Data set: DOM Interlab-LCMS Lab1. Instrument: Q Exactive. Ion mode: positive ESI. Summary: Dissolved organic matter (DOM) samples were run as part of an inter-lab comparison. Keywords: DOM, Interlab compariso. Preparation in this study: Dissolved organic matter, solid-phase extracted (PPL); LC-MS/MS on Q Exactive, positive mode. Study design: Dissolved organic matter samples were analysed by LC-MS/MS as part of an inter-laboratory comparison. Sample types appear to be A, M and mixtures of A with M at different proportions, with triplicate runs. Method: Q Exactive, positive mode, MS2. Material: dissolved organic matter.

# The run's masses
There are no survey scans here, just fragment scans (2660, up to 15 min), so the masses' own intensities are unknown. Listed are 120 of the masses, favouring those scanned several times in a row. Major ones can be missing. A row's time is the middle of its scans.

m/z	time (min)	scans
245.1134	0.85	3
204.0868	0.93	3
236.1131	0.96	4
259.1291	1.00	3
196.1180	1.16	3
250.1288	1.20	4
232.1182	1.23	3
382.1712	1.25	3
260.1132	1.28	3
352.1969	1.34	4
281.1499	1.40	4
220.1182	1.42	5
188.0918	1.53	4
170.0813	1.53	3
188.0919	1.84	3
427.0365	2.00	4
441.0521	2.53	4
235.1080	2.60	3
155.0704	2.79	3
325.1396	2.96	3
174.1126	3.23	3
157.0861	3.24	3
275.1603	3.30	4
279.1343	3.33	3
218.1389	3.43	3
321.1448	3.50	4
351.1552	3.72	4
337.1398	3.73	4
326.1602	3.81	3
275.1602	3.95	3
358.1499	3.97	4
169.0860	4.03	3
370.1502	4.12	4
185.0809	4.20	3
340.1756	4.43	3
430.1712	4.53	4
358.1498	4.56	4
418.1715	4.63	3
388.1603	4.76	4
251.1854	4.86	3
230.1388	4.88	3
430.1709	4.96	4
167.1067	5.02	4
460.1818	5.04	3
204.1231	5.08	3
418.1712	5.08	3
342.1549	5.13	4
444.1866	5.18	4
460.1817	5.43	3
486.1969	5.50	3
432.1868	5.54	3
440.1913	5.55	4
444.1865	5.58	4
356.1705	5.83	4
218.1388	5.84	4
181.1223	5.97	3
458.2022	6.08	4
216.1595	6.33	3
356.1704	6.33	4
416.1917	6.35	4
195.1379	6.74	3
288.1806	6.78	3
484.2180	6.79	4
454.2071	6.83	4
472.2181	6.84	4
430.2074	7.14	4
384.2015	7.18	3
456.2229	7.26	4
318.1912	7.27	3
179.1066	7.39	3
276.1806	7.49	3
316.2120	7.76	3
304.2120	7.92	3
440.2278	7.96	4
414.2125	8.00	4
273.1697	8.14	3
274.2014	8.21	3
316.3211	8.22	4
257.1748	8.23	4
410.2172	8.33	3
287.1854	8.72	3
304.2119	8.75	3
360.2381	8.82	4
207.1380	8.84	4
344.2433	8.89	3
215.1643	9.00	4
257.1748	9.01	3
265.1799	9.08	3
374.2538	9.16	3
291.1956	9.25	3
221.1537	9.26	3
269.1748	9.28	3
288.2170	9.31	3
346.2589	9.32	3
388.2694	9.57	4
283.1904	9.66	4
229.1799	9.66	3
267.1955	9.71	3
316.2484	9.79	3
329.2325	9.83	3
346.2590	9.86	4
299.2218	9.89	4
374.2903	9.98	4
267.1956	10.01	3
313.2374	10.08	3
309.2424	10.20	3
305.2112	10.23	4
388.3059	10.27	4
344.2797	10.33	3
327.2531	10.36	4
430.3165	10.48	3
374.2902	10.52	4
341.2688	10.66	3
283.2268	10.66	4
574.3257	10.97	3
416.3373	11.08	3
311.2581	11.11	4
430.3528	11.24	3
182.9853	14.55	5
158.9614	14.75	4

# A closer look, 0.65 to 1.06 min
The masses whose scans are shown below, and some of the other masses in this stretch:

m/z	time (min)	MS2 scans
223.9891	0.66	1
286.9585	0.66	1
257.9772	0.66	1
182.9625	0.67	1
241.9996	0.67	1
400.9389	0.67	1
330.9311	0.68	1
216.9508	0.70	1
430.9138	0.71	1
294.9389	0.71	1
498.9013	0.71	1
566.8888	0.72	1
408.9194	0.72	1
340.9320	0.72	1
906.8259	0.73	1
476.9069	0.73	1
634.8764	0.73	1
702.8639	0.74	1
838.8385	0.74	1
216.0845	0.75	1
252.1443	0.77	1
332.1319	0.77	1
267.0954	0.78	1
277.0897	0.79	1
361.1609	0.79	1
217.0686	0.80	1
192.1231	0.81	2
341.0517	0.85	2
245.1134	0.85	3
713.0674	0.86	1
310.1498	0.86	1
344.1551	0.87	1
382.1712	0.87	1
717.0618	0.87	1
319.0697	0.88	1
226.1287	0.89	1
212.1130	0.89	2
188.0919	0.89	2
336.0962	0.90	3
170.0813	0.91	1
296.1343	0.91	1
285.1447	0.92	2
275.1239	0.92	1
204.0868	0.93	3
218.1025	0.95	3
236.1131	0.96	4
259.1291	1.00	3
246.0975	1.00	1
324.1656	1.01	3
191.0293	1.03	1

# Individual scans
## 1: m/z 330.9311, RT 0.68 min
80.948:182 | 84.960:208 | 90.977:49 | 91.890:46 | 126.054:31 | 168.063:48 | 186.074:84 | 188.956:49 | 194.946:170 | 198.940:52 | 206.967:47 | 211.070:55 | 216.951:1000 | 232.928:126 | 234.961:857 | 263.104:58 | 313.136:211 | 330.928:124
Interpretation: Likely inorganic or metal-containing ion.

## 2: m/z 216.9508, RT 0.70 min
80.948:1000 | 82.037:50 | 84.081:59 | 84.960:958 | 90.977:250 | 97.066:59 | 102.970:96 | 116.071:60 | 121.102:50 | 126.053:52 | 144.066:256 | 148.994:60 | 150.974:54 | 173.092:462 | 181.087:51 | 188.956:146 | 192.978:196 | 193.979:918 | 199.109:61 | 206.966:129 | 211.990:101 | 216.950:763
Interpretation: Likely inorganic or metal-containing ion. A better scan would help confirm this.

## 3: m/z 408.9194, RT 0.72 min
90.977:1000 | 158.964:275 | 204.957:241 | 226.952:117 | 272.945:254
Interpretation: Likely inorganic or metal-containing ion.

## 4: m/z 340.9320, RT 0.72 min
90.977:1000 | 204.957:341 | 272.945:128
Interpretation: Likely inorganic or metal-containing ion.

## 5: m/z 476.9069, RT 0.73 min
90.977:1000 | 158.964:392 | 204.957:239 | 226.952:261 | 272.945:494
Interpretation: Likely inorganic or metal-containing ion.

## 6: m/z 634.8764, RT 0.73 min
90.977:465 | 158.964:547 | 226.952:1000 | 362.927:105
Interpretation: Likely salt cluster ion.

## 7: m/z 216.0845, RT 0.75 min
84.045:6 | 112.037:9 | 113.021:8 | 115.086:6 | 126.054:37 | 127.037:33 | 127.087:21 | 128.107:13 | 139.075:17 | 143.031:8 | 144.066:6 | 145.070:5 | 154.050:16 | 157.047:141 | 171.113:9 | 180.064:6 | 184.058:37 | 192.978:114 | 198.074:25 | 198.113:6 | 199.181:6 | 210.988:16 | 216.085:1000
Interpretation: Ion C7H15NNaO5+, likely [M+Na]+ of C7H15NO5; structure open. Class: Organooxygen compounds.
Annotated peaks:
216.085 = C7H15NNaO5+ (precursor)
198.074 = C7H13NNaO4+ loss of H2O
184.058 = C6H11NNaO4+ loss of CH4O
157.047 = C5H10NaO4+ loss of C2H5NO
144.066 = C6H10NO3+
143.031 = C4H8NaO4+ loss of C3H7NO
127.037 = C4H8NaO3+ loss of C3H7NO2
126.054 = C6H8NO2+
113.021 = C3H6NaO3+ loss of C4H9NO2
112.037 = C3H7NNaO2+ loss of C4H8O3
84.045 = C4H6NO+

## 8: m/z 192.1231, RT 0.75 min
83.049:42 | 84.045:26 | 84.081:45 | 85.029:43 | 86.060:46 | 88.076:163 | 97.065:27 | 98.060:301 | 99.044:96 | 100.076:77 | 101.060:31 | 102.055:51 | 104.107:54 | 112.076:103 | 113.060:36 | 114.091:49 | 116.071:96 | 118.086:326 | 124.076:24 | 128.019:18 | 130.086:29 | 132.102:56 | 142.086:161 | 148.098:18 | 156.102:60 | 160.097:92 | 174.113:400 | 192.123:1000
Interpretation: Ion C8H18NO4+, likely [M+H]+ of C8H17NO4; structure open.
Annotated peaks:
192.123 = C8H18NO4+ (precursor)
174.113 = C8H16NO3+ loss of H2O
160.097 = C7H14NO3+ loss of CH4O
156.102 = C8H14NO2+ loss of 2 H2O
148.098 = C6H14NO3+ loss of C2H4O
142.086 = C7H12NO2+
132.102 = C6H14NO2+ loss of C2H4O2
130.086 = C6H12NO2+ loss of C2H6O2
124.076 = C7H10NO+
118.086 = C5H12NO2+ loss of C3H6O2
116.071 = C5H10NO2+ loss of C3H8O2
114.091 = C6H12NO+ loss of C2H6O3
113.060 = C6H9O2+
112.076 = C6H10NO+
104.107 = C5H14NO+ loss of C3H4O3
102.055 = C4H8NO2+ loss of C4H10O2
101.060 = C5H9O2+ loss of C3H9NO2
100.076 = C5H10NO+ loss of C3H8O3
99.044 = C5H7O2+
98.060 = C5H8NO+
97.065 = C6H9O+
88.076 = C4H10NO+ loss of C4H8O3
86.060 = C4H8NO+ loss of C4H10O3
85.029 = C4H5O2+
84.081 = C5H10N+ loss of C3H8O4
84.045 = C4H6NO+
83.049 = C5H7O+

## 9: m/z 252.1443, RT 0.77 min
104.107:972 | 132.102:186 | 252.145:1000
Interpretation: Ion formula probably C10H22NO6+.
Annotated peaks:
252.145 = C10H22NO6+ (precursor)
132.102 = C6H14NO2+ loss of C4H8O4
104.107 = C5H14NO+ loss of C5H8O5

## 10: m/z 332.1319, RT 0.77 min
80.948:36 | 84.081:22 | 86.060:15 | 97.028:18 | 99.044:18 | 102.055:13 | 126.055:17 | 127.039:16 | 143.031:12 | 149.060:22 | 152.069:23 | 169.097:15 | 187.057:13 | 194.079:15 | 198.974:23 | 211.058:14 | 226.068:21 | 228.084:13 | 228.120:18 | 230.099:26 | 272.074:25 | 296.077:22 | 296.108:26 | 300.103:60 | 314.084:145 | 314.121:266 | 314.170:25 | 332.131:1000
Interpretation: Ion C12H23NNaO8+, likely [M+Na]+ of C12H23NO8; structure open. Another ion of the same compound would help confirm this.
Annotated peaks:
332.131 = C12H23NNaO8+ (precursor)
314.121 = C12H21NNaO7+ loss of H2O
272.074 = C9H15NNaO7+ loss of C3H8O
230.099 = C8H17NNaO5+ loss of C4H6O3
228.120 = C9H19NNaO4+ loss of C3H4O4
228.084 = C8H15NNaO5+ loss of C4H8O3
226.068 = C8H13NNaO5+ loss of C4H10O3
211.058 = C8H12NaO5+ loss of C4H11NO3
194.079 = C8H13NNaO3+ loss of C4H10O5
187.057 = C6H12NaO5+ loss of C6H11NO3
152.069 = C6H11NNaO2+ loss of C6H12O6
149.060 = C9H9O2+
143.031 = C4H8NaO4+ loss of C8H15NO4
127.039 = C6H7O3+
126.055 = C6H8NO2+
102.055 = C4H8NO2+
99.044 = C5H7O2+
97.028 = C5H5O2+
86.060 = C4H8NO+
84.081 = C5H10N+

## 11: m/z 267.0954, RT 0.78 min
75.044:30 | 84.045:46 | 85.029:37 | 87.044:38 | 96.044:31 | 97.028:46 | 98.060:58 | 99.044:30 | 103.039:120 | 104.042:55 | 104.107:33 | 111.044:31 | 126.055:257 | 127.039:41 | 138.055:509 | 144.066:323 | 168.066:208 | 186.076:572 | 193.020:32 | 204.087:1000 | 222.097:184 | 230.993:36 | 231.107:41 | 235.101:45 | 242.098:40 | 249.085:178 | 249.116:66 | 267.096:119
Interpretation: [M+Na]+ of C10H16N2O5, probably Palythine, COC1=C(NCC(=O)O)CC(O)(CO)CC1=N. Class: Carboxylic acids and derivatives. Another ion of the same compound would help confirm this.
Annotated peaks:
267.096 = C10H16N2NaO5+ (precursor)
249.085 = C10H14N2NaO4+ loss of H2O
204.087 = C8H14NO5+ loss of C2H2NNa
186.076 = C8H12NO4+ loss of C2H4NNaO
168.066 = C8H10NO3+ loss of C2H6NNaO2
144.066 = C6H10NO3+ loss of C4H6NNaO2
138.055 = C7H8NO2+ loss of C3H8NNaO3
127.039 = C6H7O3+ loss of C4H9N2NaO2
126.055 = C6H8NO2+ loss of C4H8NNaO3
103.039 = C4H7O3+ loss of C6H9N2NaO2
98.060 = C5H8NO+ loss of C5H8NNaO4
97.028 = C5H5O2+ loss of C5H11N2NaO3
84.045 = C4H6NO+ loss of C6H10NNaO4

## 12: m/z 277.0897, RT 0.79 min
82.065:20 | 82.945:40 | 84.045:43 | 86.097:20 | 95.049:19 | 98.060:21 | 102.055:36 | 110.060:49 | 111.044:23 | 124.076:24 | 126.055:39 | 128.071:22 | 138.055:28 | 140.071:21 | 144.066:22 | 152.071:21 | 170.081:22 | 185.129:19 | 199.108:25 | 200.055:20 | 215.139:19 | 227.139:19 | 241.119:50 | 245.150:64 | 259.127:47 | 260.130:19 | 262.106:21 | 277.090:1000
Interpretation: Small ions: 170.081 C8H12NO3+, 152.071 C8H10NO2+, 144.066 C6H10NO3+, 140.071 C7H10NO2+, 138.055 C7H8NO2+, 128.071 C6H10NO2+, 126.055 C6H8NO2+, 124.076 C7H10NO+, 111.044 C6H7O2+, 110.060 C6H8NO+, 102.055 C4H8NO2+, 98.060 C5H8NO+, 95.049 C6H7O+, 86.097 C5H12N+, 84.045 C4H6NO+, 82.065 C5H8N+. Possible markers: 86.097 (leucine or isoleucine immonium), 84.045 (glutamate or glutamine fragment).

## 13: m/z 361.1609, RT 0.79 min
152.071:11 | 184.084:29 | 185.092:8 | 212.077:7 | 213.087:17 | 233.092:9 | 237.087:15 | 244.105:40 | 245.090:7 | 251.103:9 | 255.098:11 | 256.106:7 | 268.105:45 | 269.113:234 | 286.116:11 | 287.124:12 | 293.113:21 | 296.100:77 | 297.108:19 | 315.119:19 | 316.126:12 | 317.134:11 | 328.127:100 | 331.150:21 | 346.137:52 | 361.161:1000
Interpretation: Ion C15H25N2O8+, likely [M+H]+ of C15H24N2O8; structure open. Class: Carboxylic acids and derivatives.
Annotated peaks:
361.161 = C15H25N2O8+ (precursor)
346.137 = C14H22N2O8+•
331.150 = C14H23N2O7+ loss of CH2O
328.127 = C14H20N2O7+•
317.134 = C13H21N2O7+ loss of C2H4O
315.119 = C13H19N2O7+ loss of C2H6O
297.108 = C13H17N2O6+
296.100 = C13H16N2O6+•
293.113 = C14H17N2O5+
287.124 = C12H19N2O6+ loss of C3H6O2
269.113 = C12H17N2O5+ loss of C3H8O3
268.105 = C12H16N2O5+•
255.098 = C11H15N2O5+ loss of C4H10O3
244.105 = C10H16N2O5+•
213.087 = C9H13N2O4+ loss of C6H12O4
184.084 = C8H12N2O3+•
152.071 = C8H10NO2+

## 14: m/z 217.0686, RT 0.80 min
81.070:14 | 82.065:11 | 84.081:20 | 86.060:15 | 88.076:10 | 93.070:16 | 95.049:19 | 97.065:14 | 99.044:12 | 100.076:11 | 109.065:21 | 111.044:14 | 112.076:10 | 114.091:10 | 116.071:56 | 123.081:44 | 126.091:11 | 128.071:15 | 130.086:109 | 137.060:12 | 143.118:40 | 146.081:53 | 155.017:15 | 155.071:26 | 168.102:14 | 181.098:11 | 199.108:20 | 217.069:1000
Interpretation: Small ions: 112.076 C6H10NO+, 93.070 C7H9+, 86.060 C4H8NO+, 82.065 C5H8N+.

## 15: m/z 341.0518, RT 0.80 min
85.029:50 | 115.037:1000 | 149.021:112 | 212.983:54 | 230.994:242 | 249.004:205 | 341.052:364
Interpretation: Tentatively O=S(=O)(O)CC1OC(OCC(O)CO)C(O)C(O)C1O or a related isomer (C9H18O10S, [M+Na]+).
Annotated peaks:
341.052 = C9H18NaO10S+ (precursor)
249.004 = C6H10NaO7S+ loss of C3H8O3
115.037 = C3H8NaO3+
85.029 = C4H5O2+

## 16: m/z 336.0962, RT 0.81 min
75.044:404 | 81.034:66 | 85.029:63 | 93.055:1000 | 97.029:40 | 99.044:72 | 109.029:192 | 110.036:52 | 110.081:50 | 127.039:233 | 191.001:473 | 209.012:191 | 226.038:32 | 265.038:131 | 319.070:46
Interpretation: Appears at about the same time as scan 15, and together they fit one molecule, C9H18O10S, as [M+Na]+ there and [M+NH4]+ here. Tentatively O=S(=O)(O)CC1OC(OCC(O)CO)C(O)C(O)C1O or a related isomer (C9H18O10S, [M+NH4]+). Class: Glycerolipids.
Annotated peaks:
319.070 = C9H19O10S+ loss of NH3
265.038 = C9H13O7S+
209.012 = C6H9O6S+
191.001 = C6H7O5S+
127.039 = C6H7O3+
109.029 = C6H5O2+
99.044 = C5H7O2+
97.029 = C5H5O2+
93.055 = C3H9O3+
85.029 = C4H5O2+
81.034 = C5H5O+
75.044 = C3H7O2+

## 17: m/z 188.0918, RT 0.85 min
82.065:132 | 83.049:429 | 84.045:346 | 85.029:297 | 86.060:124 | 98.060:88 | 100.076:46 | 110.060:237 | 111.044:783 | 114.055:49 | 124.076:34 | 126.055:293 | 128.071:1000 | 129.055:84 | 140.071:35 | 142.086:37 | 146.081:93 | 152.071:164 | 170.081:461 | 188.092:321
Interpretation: Composition C8H14NO4+; not identified further. Class: Organooxygen compounds.
Annotated peaks:
188.092 = C8H14NO4+ (precursor)
170.081 = C8H12NO3+ loss of H2O
152.071 = C8H10NO2+ loss of 2 H2O
146.081 = C6H12NO3+ loss of C2H2O
129.055 = C6H9O3+ loss of C2H5NO
128.071 = C6H10NO2+ loss of C2H4O2
126.055 = C6H8NO2+ loss of C2H6O2
114.055 = C5H8NO2+ loss of C3H6O2
111.044 = C6H7O2+ loss of C2H7NO2
110.060 = C6H8NO+ loss of C2H6O3
100.076 = C5H10NO+ loss of C3H4O3
98.060 = C5H8NO+ loss of C3H6O3
86.060 = C4H8NO+ loss of C4H6O3
85.029 = C4H5O2+ loss of C4H9NO2
84.045 = C4H6NO+ loss of C4H8O3
83.049 = C5H7O+ loss of C3H7NO3
82.065 = C5H8N+ loss of C3H6O4

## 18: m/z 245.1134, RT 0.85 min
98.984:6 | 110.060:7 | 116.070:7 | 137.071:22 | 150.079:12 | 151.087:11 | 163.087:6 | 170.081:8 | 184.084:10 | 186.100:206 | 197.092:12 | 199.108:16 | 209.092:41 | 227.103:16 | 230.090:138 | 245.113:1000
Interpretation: Appears at about the same time as scan 11, and together they fit one molecule, C10H16N2O5, as [M+Na]+ there and [M+H]+ here. [M+H]+ of C10H16N2O5, probably Palythine, COC1=C(NCC(=O)O)CC(O)(CO)CC1=N. Class: Carboxylic acids and derivatives.
Annotated peaks:
245.113 = C10H17N2O5+ (precursor)
230.090 = C9H14N2O5+•
227.103 = C10H15N2O4+ loss of H2O
209.092 = C10H13N2O3+ loss of 2 H2O
199.108 = C9H15N2O3+ loss of CH2O2
197.092 = C9H13N2O3+ loss of CH4O2
151.087 = C8H11N2O+ loss of C2H6O4
137.071 = C7H9N2O+ loss of C3H8O4
Ranked candidates for C10H16N2O5 [M+H]+:
Palythine, COC1=C(NCC(=O)O)CC(O)(CO)CC1=N (79%)
other (21%)

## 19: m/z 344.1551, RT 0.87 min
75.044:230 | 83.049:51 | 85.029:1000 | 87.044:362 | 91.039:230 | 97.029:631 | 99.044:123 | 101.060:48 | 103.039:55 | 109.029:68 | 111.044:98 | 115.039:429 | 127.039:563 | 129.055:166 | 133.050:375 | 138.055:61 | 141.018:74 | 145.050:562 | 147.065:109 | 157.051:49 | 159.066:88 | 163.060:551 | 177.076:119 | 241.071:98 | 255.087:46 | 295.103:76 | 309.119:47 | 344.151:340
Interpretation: Ion C12H26NO10+, likely [M+NH4]+ of C12H22O10; structure open.
Annotated peaks:
309.119 = C12H21O9+ loss of H2O + NH3
295.103 = C11H19O9+
255.087 = C12H15O6+
241.071 = C11H13O6+
177.076 = C7H13O5+ loss of C5H13NO5
163.060 = C6H11O5+ loss of C6H15NO5
159.066 = C7H11O4+
157.051 = C7H9O4+
147.065 = C6H11O4+ loss of C6H15NO6
145.050 = C6H9O4+
141.018 = C6H5O4+
133.050 = C5H9O4+
129.055 = C6H9O3+
127.039 = C6H7O3+
115.039 = C5H7O3+
111.044 = C6H7O2+
109.029 = C6H5O2+
103.039 = C4H7O3+
101.060 = C5H9O2+
99.044 = C5H7O2+
97.029 = C5H5O2+
91.039 = C3H7O3+
87.044 = C4H7O2+
85.029 = C4H5O2+
83.049 = C5H7O+
75.044 = C3H7O2+

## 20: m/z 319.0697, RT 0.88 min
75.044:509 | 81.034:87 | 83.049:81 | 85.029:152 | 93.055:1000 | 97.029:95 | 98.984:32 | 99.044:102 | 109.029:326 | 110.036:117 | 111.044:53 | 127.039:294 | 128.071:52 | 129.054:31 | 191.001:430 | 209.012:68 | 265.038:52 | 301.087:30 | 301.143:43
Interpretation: Elutes with scan 15, and together they fit one molecule, C9H18O10S, as [M+Na]+ there and [M+H]+ here. So this ion is probably C9H19O10S+.
Annotated peaks:
265.038 = C9H13O7S+ loss of 3 H2O
209.012 = C6H9O6S+
191.001 = C6H7O5S+
127.039 = C6H7O3+
111.044 = C6H7O2+
110.036 = C6H6O2+•
109.029 = C6H5O2+
99.044 = C5H7O2+
97.029 = C5H5O2+
93.055 = C3H9O3+
85.029 = C4H5O2+
83.049 = C5H7O+
81.034 = C5H5O+
75.044 = C3H7O2+
Ranked candidates for C9H18O10S [M+H]+:
O=S(=O)(O)CC1OC(OCC(O)CO)C(O)C(O)C1O (48%)
O=S(=O)(O)CC1OC(OC(CO)CO)C(O)C(O)C1O (12%)
other (40%)

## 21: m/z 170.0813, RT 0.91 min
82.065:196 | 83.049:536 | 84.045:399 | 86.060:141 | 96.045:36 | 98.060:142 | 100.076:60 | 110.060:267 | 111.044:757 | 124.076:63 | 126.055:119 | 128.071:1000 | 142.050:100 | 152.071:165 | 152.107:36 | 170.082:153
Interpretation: Composition C8H12NO3+; not identified further.
Annotated peaks:
170.082 = C8H12NO3+ (precursor)
152.071 = C8H10NO2+ loss of H2O
142.050 = C6H8NO3+ loss of C2H4
128.071 = C6H10NO2+ loss of C2H2O
126.055 = C6H8NO2+ loss of C2H4O
124.076 = C7H10NO+ loss of CH2O2
111.044 = C6H7O2+ loss of C2H5NO
110.060 = C6H8NO+ loss of C2H4O2
100.076 = C5H10NO+ loss of C3H2O2
98.060 = C5H8NO+ loss of C3H4O2
86.060 = C4H8NO+ loss of C4H4O2
84.045 = C4H6NO+ loss of C4H6O2
83.049 = C5H7O+ loss of C3H5NO2
82.065 = C5H8N+ loss of C3H4O3

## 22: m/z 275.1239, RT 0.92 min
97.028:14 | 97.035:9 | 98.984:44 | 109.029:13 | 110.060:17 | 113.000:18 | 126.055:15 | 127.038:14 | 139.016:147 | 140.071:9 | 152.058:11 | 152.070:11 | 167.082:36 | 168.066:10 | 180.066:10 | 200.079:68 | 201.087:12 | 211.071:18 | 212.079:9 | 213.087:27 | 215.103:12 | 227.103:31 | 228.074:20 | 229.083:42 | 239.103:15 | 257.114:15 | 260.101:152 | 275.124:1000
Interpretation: Ion C11H19N2O6+, likely [M+H]+ of C11H18N2O6; structure open. Class: Carboxylic acids and derivatives.
Annotated peaks:
275.124 = C11H19N2O6+ (precursor)
260.101 = C10H16N2O6+•
257.114 = C11H17N2O5+ loss of H2O
239.103 = C11H15N2O4+ loss of 2 H2O
229.083 = C9H13N2O5+ loss of C2H6O
228.074 = C9H12N2O5+•
227.103 = C10H15N2O4+ loss of CH4O2
215.103 = C9H15N2O4+ loss of C2H4O2
213.087 = C9H13N2O4+ loss of C2H6O2
211.071 = C9H11N2O4+
201.087 = C8H13N2O4+ loss of C3H6O2
200.079 = C8H12N2O4+•
180.066 = C9H10NO3+
168.066 = C8H10NO3+ loss of C3H9NO3
167.082 = C8H11N2O2+ loss of C3H8O4
152.070 = C8H10NO2+ loss of C3H9NO4
140.071 = C7H10NO2+ loss of C4H9NO4
127.038 = C6H7O3+ loss of C5H12N2O3
126.055 = C6H8NO2+ loss of C5H11NO4
110.060 = C6H8NO+ loss of C5H11NO5
109.029 = C6H5O2+ loss of C5H14N2O4
97.028 = C5H5O2+ loss of C6H14N2O4

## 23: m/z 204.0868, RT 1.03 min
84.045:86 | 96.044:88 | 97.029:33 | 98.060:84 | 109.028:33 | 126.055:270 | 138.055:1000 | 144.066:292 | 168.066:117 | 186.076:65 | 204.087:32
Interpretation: Composition C8H14NO5+; not identified further. Possibly formed in the source.
Annotated peaks:
204.087 = C8H14NO5+ (precursor)
186.076 = C8H12NO4+ loss of H2O
168.066 = C8H10NO3+ loss of 2 H2O
144.066 = C6H10NO3+ loss of C2H4O2
138.055 = C7H8NO2+
126.055 = C6H8NO2+ loss of C2H6O3
98.060 = C5H8NO+ loss of C3H6O4
96.044 = C5H6NO+ loss of C3H8O4
84.045 = C4H6NO+ loss of C4H8O4

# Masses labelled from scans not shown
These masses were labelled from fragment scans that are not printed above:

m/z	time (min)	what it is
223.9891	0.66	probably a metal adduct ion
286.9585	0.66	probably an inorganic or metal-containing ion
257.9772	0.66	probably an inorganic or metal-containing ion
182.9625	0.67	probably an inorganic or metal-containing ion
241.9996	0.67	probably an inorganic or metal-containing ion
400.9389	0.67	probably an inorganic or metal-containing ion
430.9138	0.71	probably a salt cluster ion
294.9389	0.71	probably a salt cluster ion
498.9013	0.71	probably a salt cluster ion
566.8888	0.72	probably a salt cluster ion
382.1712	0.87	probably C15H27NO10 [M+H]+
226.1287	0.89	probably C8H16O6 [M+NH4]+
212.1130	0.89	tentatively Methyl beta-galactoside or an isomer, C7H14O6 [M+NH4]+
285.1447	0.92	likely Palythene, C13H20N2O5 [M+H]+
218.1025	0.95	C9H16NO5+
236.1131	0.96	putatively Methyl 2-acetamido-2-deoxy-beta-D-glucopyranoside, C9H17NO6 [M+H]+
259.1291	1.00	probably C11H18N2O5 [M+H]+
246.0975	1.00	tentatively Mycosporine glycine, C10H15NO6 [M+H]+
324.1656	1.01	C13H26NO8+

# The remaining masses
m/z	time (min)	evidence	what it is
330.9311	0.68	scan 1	probably an inorganic or metal-containing ion
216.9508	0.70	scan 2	probably an inorganic or metal-containing ion
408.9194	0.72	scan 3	probably an inorganic or metal-containing ion
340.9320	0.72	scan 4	probably an inorganic or metal-containing ion
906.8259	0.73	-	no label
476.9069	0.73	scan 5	probably an inorganic or metal-containing ion
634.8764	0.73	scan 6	probably a salt cluster ion
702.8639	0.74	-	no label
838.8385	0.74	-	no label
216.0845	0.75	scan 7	probably C7H15NO5 [M+Na]+
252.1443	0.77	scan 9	tentatively C10H22NO6+
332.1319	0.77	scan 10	probably C12H23NO8 [M+Na]+
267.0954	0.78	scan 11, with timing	probably [M+Na]+ of the molecule that gives 245.1134 (likely Palythine)
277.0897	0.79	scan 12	no label
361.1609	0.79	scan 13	probably C15H24N2O8 [M+H]+
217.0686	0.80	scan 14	no label
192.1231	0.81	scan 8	probably C8H17NO4 [M+H]+
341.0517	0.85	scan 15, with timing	probably [M+Na]+ of the molecule that gives 336.0962 (tentatively O=S(=O)(O)CC1OC(OCC(O)CO)C(O)C(O)C1O or an isomer)
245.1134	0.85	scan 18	likely Palythine, C10H16N2O5 [M+H]+
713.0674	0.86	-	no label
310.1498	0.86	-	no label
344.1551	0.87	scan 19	probably C12H22O10 [M+NH4]+
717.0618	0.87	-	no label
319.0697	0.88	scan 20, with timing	probably [M+H]+ of the molecule that gives 336.0962 (tentatively O=S(=O)(O)CC1OC(OCC(O)CO)C(O)C(O)C1O or an isomer)
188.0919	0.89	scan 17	C8H14NO4+
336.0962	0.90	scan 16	tentatively O=S(=O)(O)CC1OC(OCC(O)CO)C(O)C(O)C1O or an isomer, C9H18O10S [M+NH4]+
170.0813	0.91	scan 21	C8H12NO3+
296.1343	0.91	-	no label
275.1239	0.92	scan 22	probably C11H18N2O6 [M+H]+
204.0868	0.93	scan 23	C8H14NO5+
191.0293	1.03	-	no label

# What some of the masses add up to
- At 0.85 min, 2 masses probably come from one molecule, likely Palythine (C10H16N2O5): 245.1134 [M+H]+ and 267.0954 [M+Na]+.
- At 0.90 min, 3 masses probably come from one molecule, tentatively O=S(=O)(O)CC1OC(OCC(O)CO)C(O)C(O)C1O or an isomer (C9H18O10S): 336.0962 [M+NH4]+, 319.0697 [M+H]+ and 341.0517 [M+Na]+.